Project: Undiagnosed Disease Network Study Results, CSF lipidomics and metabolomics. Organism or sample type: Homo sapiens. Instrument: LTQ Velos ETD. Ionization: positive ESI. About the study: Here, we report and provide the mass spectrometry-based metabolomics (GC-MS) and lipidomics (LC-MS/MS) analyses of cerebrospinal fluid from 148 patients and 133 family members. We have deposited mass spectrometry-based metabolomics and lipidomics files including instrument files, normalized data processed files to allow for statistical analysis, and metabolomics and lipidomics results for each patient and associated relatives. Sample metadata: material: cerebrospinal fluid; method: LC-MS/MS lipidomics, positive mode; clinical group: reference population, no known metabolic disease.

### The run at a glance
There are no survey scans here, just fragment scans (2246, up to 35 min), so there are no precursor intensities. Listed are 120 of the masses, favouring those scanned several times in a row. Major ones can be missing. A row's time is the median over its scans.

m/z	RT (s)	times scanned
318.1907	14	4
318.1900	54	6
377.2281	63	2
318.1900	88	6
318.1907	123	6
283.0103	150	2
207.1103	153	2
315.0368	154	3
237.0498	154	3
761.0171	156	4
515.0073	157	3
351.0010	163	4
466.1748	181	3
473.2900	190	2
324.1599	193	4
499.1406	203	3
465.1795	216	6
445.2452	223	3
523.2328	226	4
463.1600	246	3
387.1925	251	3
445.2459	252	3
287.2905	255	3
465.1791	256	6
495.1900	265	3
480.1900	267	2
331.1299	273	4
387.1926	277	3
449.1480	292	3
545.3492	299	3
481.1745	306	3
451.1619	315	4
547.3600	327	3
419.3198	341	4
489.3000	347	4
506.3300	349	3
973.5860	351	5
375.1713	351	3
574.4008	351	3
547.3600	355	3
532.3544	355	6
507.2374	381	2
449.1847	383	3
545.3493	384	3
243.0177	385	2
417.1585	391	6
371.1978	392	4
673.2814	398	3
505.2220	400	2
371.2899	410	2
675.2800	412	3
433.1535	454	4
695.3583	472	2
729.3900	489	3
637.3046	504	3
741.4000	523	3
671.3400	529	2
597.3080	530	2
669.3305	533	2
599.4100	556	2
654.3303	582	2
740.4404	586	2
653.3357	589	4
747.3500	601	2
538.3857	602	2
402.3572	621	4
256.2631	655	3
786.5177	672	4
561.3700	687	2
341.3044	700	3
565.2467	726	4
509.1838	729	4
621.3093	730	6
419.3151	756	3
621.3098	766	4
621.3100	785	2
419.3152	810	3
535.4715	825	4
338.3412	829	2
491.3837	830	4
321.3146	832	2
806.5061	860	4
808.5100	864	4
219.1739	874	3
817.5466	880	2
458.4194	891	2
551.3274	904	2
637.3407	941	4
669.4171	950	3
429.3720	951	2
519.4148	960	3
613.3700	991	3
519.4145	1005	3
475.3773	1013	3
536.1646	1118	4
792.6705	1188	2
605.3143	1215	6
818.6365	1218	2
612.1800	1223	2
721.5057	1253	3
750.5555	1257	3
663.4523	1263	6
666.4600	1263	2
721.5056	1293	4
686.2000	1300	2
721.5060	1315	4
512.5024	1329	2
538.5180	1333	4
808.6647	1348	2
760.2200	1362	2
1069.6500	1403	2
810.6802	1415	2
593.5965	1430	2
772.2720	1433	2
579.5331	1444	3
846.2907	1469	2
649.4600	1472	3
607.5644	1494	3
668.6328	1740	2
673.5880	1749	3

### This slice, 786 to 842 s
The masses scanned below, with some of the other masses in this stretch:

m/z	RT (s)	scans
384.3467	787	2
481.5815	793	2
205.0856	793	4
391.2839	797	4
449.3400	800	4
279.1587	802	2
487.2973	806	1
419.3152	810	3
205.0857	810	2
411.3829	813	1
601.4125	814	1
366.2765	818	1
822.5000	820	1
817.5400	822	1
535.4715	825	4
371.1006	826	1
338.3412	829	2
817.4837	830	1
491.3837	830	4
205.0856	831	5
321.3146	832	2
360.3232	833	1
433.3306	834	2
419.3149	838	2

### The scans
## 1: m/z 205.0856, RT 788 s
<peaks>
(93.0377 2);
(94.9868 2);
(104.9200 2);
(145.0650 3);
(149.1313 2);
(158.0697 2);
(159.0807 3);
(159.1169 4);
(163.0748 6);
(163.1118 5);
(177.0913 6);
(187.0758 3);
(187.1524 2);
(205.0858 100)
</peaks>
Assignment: Ion formula probably C12H13O3+.

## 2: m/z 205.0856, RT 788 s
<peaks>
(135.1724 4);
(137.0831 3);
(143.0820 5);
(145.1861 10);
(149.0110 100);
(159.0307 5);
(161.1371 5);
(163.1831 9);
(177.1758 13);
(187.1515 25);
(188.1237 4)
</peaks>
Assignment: Ion formula probably C12H13O3+. A better scan would help confirm this. Much of the strong signal is not assigned to this ion.

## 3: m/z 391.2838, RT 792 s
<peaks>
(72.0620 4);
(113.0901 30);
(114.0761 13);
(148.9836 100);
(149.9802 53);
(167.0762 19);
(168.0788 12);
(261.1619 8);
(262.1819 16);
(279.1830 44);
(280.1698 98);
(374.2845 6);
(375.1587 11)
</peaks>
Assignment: Ion formula probably C24H39O4+. A better scan would help confirm this. Much of the strong signal is not assigned to this ion.

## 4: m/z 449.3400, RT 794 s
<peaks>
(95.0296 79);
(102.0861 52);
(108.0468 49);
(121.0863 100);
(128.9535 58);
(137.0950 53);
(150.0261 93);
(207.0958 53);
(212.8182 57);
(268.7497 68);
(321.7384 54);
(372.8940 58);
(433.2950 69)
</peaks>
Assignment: Ion formula probably C26H45N2O4+. A better scan would help confirm this.

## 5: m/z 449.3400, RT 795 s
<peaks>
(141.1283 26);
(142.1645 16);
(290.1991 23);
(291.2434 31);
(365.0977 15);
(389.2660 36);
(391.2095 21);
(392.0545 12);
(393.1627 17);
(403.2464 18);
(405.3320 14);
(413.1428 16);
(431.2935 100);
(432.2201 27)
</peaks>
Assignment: Ion formula probably C26H45N2O4+. A better scan would help confirm this. Much of the strong signal is not assigned to this ion.

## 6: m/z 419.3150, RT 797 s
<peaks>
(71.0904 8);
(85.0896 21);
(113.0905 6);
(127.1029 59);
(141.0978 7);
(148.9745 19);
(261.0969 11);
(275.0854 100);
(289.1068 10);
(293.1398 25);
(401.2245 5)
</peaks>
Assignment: The ion is C26H43O4+. A better scan would help confirm this. Much of the strong signal is not assigned to this ion.

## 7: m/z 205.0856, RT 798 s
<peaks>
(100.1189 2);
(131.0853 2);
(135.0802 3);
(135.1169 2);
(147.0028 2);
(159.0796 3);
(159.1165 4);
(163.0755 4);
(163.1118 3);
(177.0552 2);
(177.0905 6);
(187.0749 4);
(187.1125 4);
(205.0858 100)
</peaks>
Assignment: Ion formula probably C12H13O3+.
Annotated peaks: 205.0858: precursor; 187.0749: C12H11O2+ loss of H2O; 177.0905: C11H13O2+ loss of CO; 177.0552: C10H9O3+ loss of C2H4; 163.0755: C10H11O2+ loss of C2H2O; 159.0796: C11H11O+ loss of CH2O2; 135.0802: C9H11O+ loss of C3H2O2; 131.0853: C10H11+ loss of C2H2O3

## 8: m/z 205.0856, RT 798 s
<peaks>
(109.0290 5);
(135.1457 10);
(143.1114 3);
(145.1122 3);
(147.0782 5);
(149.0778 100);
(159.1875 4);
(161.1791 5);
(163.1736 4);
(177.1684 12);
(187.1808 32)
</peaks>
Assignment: Ion formula probably C12H13O3+. A better scan would help confirm this. Much of the strong signal is not assigned to this ion.

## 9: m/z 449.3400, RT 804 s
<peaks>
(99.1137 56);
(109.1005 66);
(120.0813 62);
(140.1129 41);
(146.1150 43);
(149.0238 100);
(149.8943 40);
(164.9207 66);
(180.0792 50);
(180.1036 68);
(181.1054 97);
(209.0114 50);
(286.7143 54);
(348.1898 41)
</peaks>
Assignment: Ion formula probably C26H45N2O4+. A better scan would help confirm this.

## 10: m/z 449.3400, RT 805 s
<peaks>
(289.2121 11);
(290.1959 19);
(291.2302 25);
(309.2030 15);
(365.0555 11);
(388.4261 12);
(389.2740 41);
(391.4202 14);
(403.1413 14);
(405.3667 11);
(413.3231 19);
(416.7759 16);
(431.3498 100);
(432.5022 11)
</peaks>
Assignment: Ion formula probably C26H45N2O4+. A better scan would help confirm this. Much of the strong signal is not assigned to this ion.

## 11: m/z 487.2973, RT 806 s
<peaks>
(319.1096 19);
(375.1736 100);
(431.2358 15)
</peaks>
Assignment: Tentatively CC(C)(C)c1cc2c(c(C(C)(C)C)c1)OP(=O)(O)Oc1c(cc(C(C)(C)C)cc1C(C)(C)C)C2 (C29H43O4P, [M+H]+). Class: Organic phosphoric acids and derivatives.
Possible structures for C29H43O4P [M+H]+ (probability): 0.54 CC(C)(C)c1cc2c(c(C(C)(C)C)c1)OP(=O)(O)Oc1c(cc(C(C)(C)C)cc1C(C)(C)C)C2; 0.04 CC(C)(C)c1ccc2c(C(C)(C)C)c1Cc1c(C(C)(C)C)ccc(c1C(C)(C)C)OP(=O)(O)O2; 0.04 COP1(=O)Oc2c(cc(C(C)(C)C)cc2C(C)(C)C)-c2cc(C(C)(C)C)cc(C(C)(C)C)c2O1; 0.04 CC(C)(C)c1cc2c(c(C(C)(C)C)c1)Cc1c(cc(C(C)(C)C)cc1C(C)(C)C)OP(=O)(O)O2; 0.34 none of these
Annotated peaks: 431.2358: C25H36O4P+ loss of C4H8; 375.1736: C21H28O4P+; 319.1096: C17H20O4P+

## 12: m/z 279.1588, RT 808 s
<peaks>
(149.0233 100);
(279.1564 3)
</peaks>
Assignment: C16H23O4+; most likely C16H22O4 as [M+H]+. No structure assigned. Class: Benzene and substituted derivatives.
Annotated peaks: 279.1564: precursor; 149.0233: C8H5O3+

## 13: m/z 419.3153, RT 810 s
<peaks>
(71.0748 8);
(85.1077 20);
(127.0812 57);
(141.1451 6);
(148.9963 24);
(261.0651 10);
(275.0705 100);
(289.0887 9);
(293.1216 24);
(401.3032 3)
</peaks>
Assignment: The ion is C26H43O4+. A better scan would help confirm this. Much of the strong signal is not assigned to this ion.

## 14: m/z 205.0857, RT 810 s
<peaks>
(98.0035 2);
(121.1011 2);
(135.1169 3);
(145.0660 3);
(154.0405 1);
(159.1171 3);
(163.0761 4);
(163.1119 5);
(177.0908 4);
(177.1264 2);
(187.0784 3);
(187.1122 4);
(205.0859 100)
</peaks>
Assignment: Ion formula probably C12H13O3+.

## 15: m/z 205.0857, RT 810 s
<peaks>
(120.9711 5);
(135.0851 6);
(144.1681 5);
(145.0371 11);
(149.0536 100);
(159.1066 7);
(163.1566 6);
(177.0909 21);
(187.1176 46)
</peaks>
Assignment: Ion formula probably C12H13O3+. A better scan would help confirm this. Much of the strong signal is not assigned to this ion.

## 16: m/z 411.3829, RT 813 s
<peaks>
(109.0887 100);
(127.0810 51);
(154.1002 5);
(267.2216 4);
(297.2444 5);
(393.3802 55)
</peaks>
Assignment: Ion formula probably C26H51O3+. A better scan would help confirm this. Much of the strong signal is not assigned to this ion.

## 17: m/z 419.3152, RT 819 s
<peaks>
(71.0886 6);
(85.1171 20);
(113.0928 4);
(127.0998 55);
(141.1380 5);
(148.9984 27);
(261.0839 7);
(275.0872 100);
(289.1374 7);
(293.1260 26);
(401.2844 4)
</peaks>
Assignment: Ion formula probably C26H43O4+. A better scan would help confirm this. Much of the strong signal is not assigned to this ion.

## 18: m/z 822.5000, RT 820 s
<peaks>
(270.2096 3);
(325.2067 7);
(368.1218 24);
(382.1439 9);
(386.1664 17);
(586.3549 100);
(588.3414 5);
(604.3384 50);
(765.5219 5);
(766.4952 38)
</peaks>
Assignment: C48H69N3NaO7+; most likely C48H69N3O7 as [M+Na]+. No structure assigned. A better scan would help confirm this.
Possible structures for C48H69N3O7 [M+Na]+ (probability): 0.05 CC(C)(C)c1cc(Cn2c(=O)n(Cc3cc(C(C)(C)C)c(O)c(C(C)(C)C)c3)c(=O)n(Cc3cc(C(C)(C)C)c(O)c(C(C)(C)CO)c3)c2=O)cc(C(C)(C)C)c1O (in silico); 0.03 CC(C)(C)c1cc(Cn2c(=O)n(Cc3cc(C(C)(C)C)c(O)c(C(C)(C)C)c3)c(=O)n(C(O)c3cc(C(C)(C)C)c(O)c(C(C)(C)C)c3)c2=O)cc(C(C)(C)C)c1O (in silico); 0.03 CC(C)(C)c1cc(Cn2c(=O)n(Cc3cc(C(C)(C)C)c(O)c(C(C)(C)C)c3)c(=O)n(Cc3cc(C(C)(C)C)c(O)c(C(C)(C)C)c3O)c2=O)cc(C(C)(C)C)c1O (in silico); 0.89 none of these

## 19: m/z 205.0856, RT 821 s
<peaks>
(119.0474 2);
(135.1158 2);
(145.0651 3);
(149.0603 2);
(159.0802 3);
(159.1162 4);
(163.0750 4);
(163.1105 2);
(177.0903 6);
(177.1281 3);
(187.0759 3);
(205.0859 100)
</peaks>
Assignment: Ion formula probably C12H13O3+.
Annotated peaks: 205.0859: precursor; 187.0759: C12H11O2+ loss of H2O; 177.0903: C11H13O2+ loss of CO; 163.0750: C10H11O2+ loss of C2H2O; 159.0802: C11H11O+ loss of CH2O2; 149.0603: C9H9O2+ loss of C3H4O; 145.0651: C10H9O+ loss of C2H4O2

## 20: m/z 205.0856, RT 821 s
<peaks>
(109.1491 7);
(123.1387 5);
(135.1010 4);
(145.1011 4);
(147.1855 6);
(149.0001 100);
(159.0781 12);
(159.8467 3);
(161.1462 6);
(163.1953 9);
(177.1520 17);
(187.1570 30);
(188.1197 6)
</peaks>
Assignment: Ion formula probably C12H13O3+. A better scan would help confirm this. Much of the strong signal is not assigned to this ion.

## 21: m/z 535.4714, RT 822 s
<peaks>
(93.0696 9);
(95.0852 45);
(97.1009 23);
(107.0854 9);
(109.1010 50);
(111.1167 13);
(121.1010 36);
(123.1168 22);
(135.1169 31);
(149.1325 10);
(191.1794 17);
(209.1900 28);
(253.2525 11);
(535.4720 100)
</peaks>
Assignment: Ion formula probably C34H63O4+.
Annotated peaks: 535.4720: precursor; 253.2525: C17H33O+; 209.1900: C14H25O+; 191.1794: C14H23+; 149.1325: C11H17+; 135.1169: C10H15+; 123.1168: C9H15+; 121.1010: C9H13+; 111.1167: C8H15+; 109.1010: C8H13+; 107.0854: C8H11+; 97.1009: C7H13+; 95.0852: C7H11+; 93.0696: C7H9+

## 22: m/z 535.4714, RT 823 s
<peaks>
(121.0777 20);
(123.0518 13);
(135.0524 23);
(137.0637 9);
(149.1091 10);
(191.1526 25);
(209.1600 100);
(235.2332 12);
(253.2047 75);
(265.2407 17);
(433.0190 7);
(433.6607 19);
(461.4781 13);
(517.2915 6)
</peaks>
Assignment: The ion is C34H63O4+. A better scan would help confirm this.

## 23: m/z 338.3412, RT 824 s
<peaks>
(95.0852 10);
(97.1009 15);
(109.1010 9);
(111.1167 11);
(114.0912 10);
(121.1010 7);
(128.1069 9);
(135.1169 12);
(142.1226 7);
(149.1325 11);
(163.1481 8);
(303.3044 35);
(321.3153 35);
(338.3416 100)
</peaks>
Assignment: Tentatively the lipid FA 22:1 amide (C22H43NO, [M+H]+).
Annotated peaks: 338.3416: precursor; 321.3153: C22H41O+ loss of NH3; 303.3044: C22H39+ loss of H2O + NH3; 163.1481: C12H19+; 149.1325: C11H17+; 142.1226: C8H16NO+; 135.1169: C10H15+; 128.1069: C7H14NO+; 121.1010: C9H13+; 114.0912: C6H12NO+; 111.1167: C8H15+; 109.1010: C8H13+; 97.1009: C7H13+; 95.0852: C7H11+

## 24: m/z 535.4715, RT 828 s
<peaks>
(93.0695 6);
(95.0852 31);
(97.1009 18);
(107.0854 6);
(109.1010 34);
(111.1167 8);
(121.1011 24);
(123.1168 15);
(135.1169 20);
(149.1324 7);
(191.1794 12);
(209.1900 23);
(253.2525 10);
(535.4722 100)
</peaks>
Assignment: Ion formula probably C34H63O4+.
Annotated peaks: 535.4722: precursor; 253.2525: C17H33O+; 209.1900: C14H25O+; 191.1794: C14H23+; 149.1324: C11H17+; 135.1169: C10H15+; 123.1168: C9H15+; 121.1011: C9H13+; 111.1167: C8H15+; 109.1010: C8H13+; 107.0854: C8H11+; 97.1009: C7H13+; 95.0852: C7H11+; 93.0695: C7H9+

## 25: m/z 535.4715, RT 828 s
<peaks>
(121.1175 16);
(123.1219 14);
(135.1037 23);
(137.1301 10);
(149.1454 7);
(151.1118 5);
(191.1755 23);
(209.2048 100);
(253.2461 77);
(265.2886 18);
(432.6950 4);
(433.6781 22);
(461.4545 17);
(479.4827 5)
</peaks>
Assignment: The ion is C34H63O4+. A better scan would help confirm this.

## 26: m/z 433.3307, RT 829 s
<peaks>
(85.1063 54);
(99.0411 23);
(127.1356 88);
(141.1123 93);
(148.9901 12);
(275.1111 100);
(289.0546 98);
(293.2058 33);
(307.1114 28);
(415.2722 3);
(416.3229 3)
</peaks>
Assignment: Ion formula probably C27H45O4+. A better scan would help confirm this. Much of the strong signal is not assigned to this ion.

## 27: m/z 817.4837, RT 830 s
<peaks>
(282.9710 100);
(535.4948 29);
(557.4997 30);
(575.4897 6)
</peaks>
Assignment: Ion formula probably C40H75NaO13P+. A better scan would help confirm this.

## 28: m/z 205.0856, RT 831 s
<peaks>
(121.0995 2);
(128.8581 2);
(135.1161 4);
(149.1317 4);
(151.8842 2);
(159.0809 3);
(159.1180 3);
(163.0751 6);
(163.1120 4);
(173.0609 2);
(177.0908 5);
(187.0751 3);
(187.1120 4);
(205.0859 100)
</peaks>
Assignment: Ion formula probably C12H13O3+.

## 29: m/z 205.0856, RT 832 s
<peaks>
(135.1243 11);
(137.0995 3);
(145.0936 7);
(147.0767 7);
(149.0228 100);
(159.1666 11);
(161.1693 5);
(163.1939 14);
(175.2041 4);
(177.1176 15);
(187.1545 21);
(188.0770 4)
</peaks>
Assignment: Ion formula probably C12H13O3+.
Annotated peaks: 149.0228: C8H5O3+ loss of C4H8

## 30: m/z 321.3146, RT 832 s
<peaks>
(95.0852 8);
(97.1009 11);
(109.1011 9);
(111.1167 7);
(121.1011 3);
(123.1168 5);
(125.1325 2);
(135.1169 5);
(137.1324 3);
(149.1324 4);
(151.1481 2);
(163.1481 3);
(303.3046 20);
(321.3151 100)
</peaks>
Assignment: Appears at about the same time as scan 23, and together they fit one molecule, C22H43NO, as [M+H]+ there and [M+H-NH3]+ here. So this ion is probably C22H41O+.
Annotated peaks: 321.3151: precursor; 303.3046: C22H39+ loss of H2O; 163.1481: C12H19+; 151.1481: C11H19+; 149.1324: C11H17+; 137.1324: C10H17+; 135.1169: C10H15+; 125.1325: C9H17+; 123.1168: C9H15+; 121.1011: C9H13+; 111.1167: C8H15+; 109.1011: C8H13+; 97.1009: C7H13+; 95.0852: C7H11+

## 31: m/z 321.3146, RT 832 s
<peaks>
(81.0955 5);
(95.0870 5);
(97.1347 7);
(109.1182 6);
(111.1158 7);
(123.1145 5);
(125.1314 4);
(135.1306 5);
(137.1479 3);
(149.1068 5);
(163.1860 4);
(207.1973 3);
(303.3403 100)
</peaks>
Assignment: Comes out with scan 23, and together they fit one molecule, C22H43NO, as [M+H]+ there and [M+H-NH3]+ here. So this ion is probably C22H41O+.

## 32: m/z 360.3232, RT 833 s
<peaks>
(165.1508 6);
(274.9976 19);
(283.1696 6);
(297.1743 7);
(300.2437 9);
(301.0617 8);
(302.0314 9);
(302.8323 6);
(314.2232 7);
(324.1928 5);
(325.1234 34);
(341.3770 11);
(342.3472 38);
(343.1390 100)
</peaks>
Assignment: Comes out with scan 23, and the two masses fit one molecule, C22H43NO, as [M+H]+ there and [M+Na]+ here. The ion is then C22H43NNaO+.

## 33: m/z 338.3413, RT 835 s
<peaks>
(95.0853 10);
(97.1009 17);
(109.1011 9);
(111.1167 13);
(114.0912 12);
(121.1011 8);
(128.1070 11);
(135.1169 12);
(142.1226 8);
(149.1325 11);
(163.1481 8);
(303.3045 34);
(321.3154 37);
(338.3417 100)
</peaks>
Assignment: Tentatively the lipid FA 22:1 amide (C22H43NO, [M+H]+).
Annotated peaks: 338.3417: precursor; 321.3154: C22H41O+ loss of NH3; 303.3045: C22H39+ loss of H2O + NH3; 163.1481: C12H19+; 149.1325: C11H17+; 142.1226: C8H16NO+; 135.1169: C10H15+; 128.1070: C7H14NO+; 121.1011: C9H13+; 114.0912: C6H12NO+; 111.1167: C8H15+; 109.1011: C8H13+; 97.1009: C7H13+; 95.0853: C7H11+

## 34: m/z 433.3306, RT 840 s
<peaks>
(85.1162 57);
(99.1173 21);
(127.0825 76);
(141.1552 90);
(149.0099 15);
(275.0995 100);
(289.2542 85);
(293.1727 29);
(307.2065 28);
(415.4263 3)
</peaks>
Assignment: Ion formula probably C27H45O4+. A better scan would help confirm this. Much of the strong signal is not assigned to this ion.

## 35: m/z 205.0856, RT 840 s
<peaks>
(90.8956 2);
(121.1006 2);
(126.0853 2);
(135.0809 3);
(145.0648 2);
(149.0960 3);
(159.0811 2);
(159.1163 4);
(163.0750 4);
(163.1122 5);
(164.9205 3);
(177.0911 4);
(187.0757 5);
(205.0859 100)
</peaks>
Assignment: The ion is C12H13O3+.
Possible structures for C12H14O4 [M+H-H2O]+ (probability): 0.14 7,8-dihydroxy-3,5,7-trimethyl-8H-isochromen-6-one, CC1=CC2=C(C)C(=O)C(C)(O)C(O)C2=CO1; 0.86 none of these
Annotated peaks: 205.0859: precursor; 187.0757: C12H11O2+ loss of H2O; 177.0911: C11H13O2+ loss of CO; 163.0750: C10H11O2+ loss of C2H2O; 159.0811: C11H11O+ loss of CH2O2; 149.0960: C10H13O+ loss of C2O2; 145.0648: C10H9O+ loss of C2H4O2; 135.0809: C9H11O+ loss of C3H2O2; 121.1006: C9H13+ loss of C3O3

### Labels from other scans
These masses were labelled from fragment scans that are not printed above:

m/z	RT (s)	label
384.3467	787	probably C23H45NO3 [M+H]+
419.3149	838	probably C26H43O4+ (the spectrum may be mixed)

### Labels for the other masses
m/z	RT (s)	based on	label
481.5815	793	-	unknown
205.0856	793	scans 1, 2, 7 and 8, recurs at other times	tentatively C12H13O3+ (perhaps background, or a peak's tail)
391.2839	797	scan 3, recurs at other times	tentatively C24H39O4+ (the spectrum may be mixed) (perhaps background, or a peak's tail)
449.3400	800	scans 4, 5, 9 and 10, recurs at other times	tentatively C26H45N2O4+ (perhaps background, or a peak's tail)
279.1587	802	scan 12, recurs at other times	probably C16H22O4 [M+H]+ (perhaps background, or a peak's tail)
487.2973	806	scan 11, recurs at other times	tentatively CC(C)(C)c1cc2c(c(C(C)(C)C)c1)OP(=O)(O)Oc1c(cc(C(C)(C)C)cc1C(C)(C)C)C2, C29H43O4P [M+H]+, usually a lab contaminant (perhaps background, or a peak's tail)
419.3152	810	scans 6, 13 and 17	probably C26H43O4+ (the spectrum may be mixed)
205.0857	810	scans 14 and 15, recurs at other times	tentatively C12H13O3+ (perhaps background, or a peak's tail)
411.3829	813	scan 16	tentatively C26H51O3+ (the spectrum may be mixed)
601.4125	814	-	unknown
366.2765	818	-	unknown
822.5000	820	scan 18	probably C48H69N3O7 [M+Na]+
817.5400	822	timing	probably [M+NH4]+ of the molecule that gives 822.5000 (C48H69N3O7)
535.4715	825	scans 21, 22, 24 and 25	tentatively C34H63O4+
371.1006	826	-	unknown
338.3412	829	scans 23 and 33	tentatively FA 22:1 amide, C22H43NO [M+H]+, usually a lab contaminant
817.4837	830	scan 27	tentatively C40H75NaO13P+
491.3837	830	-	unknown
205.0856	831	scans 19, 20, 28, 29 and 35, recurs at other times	tentatively C12H13O3+ (perhaps background, or a peak's tail)
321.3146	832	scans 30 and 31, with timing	probably [M+H-NH3]+ of the molecule that gives 338.3412 (tentatively FA 22:1 amide), usually a lab contaminant
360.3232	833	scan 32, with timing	probably [M+Na]+ of the molecule that gives 338.3412 (tentatively FA 22:1 amide), usually a lab contaminant
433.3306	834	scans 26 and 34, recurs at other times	tentatively C27H45O4+ (the spectrum may be mixed) (perhaps background, or a peak's tail)

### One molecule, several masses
- At 820 s, 2 masses probably come from one molecule, C48H69N3O7: 822.5000 [M+Na]+ and 817.5400 [M+NH4]+.
- At 829 s, 3 masses probably come from one molecule, tentatively FA 22:1 amide (C22H43NO), usually a lab contaminant: 338.3412 [M+H]+, 360.3232 [M+Na]+ and 321.3146 [M+H-NH3]+.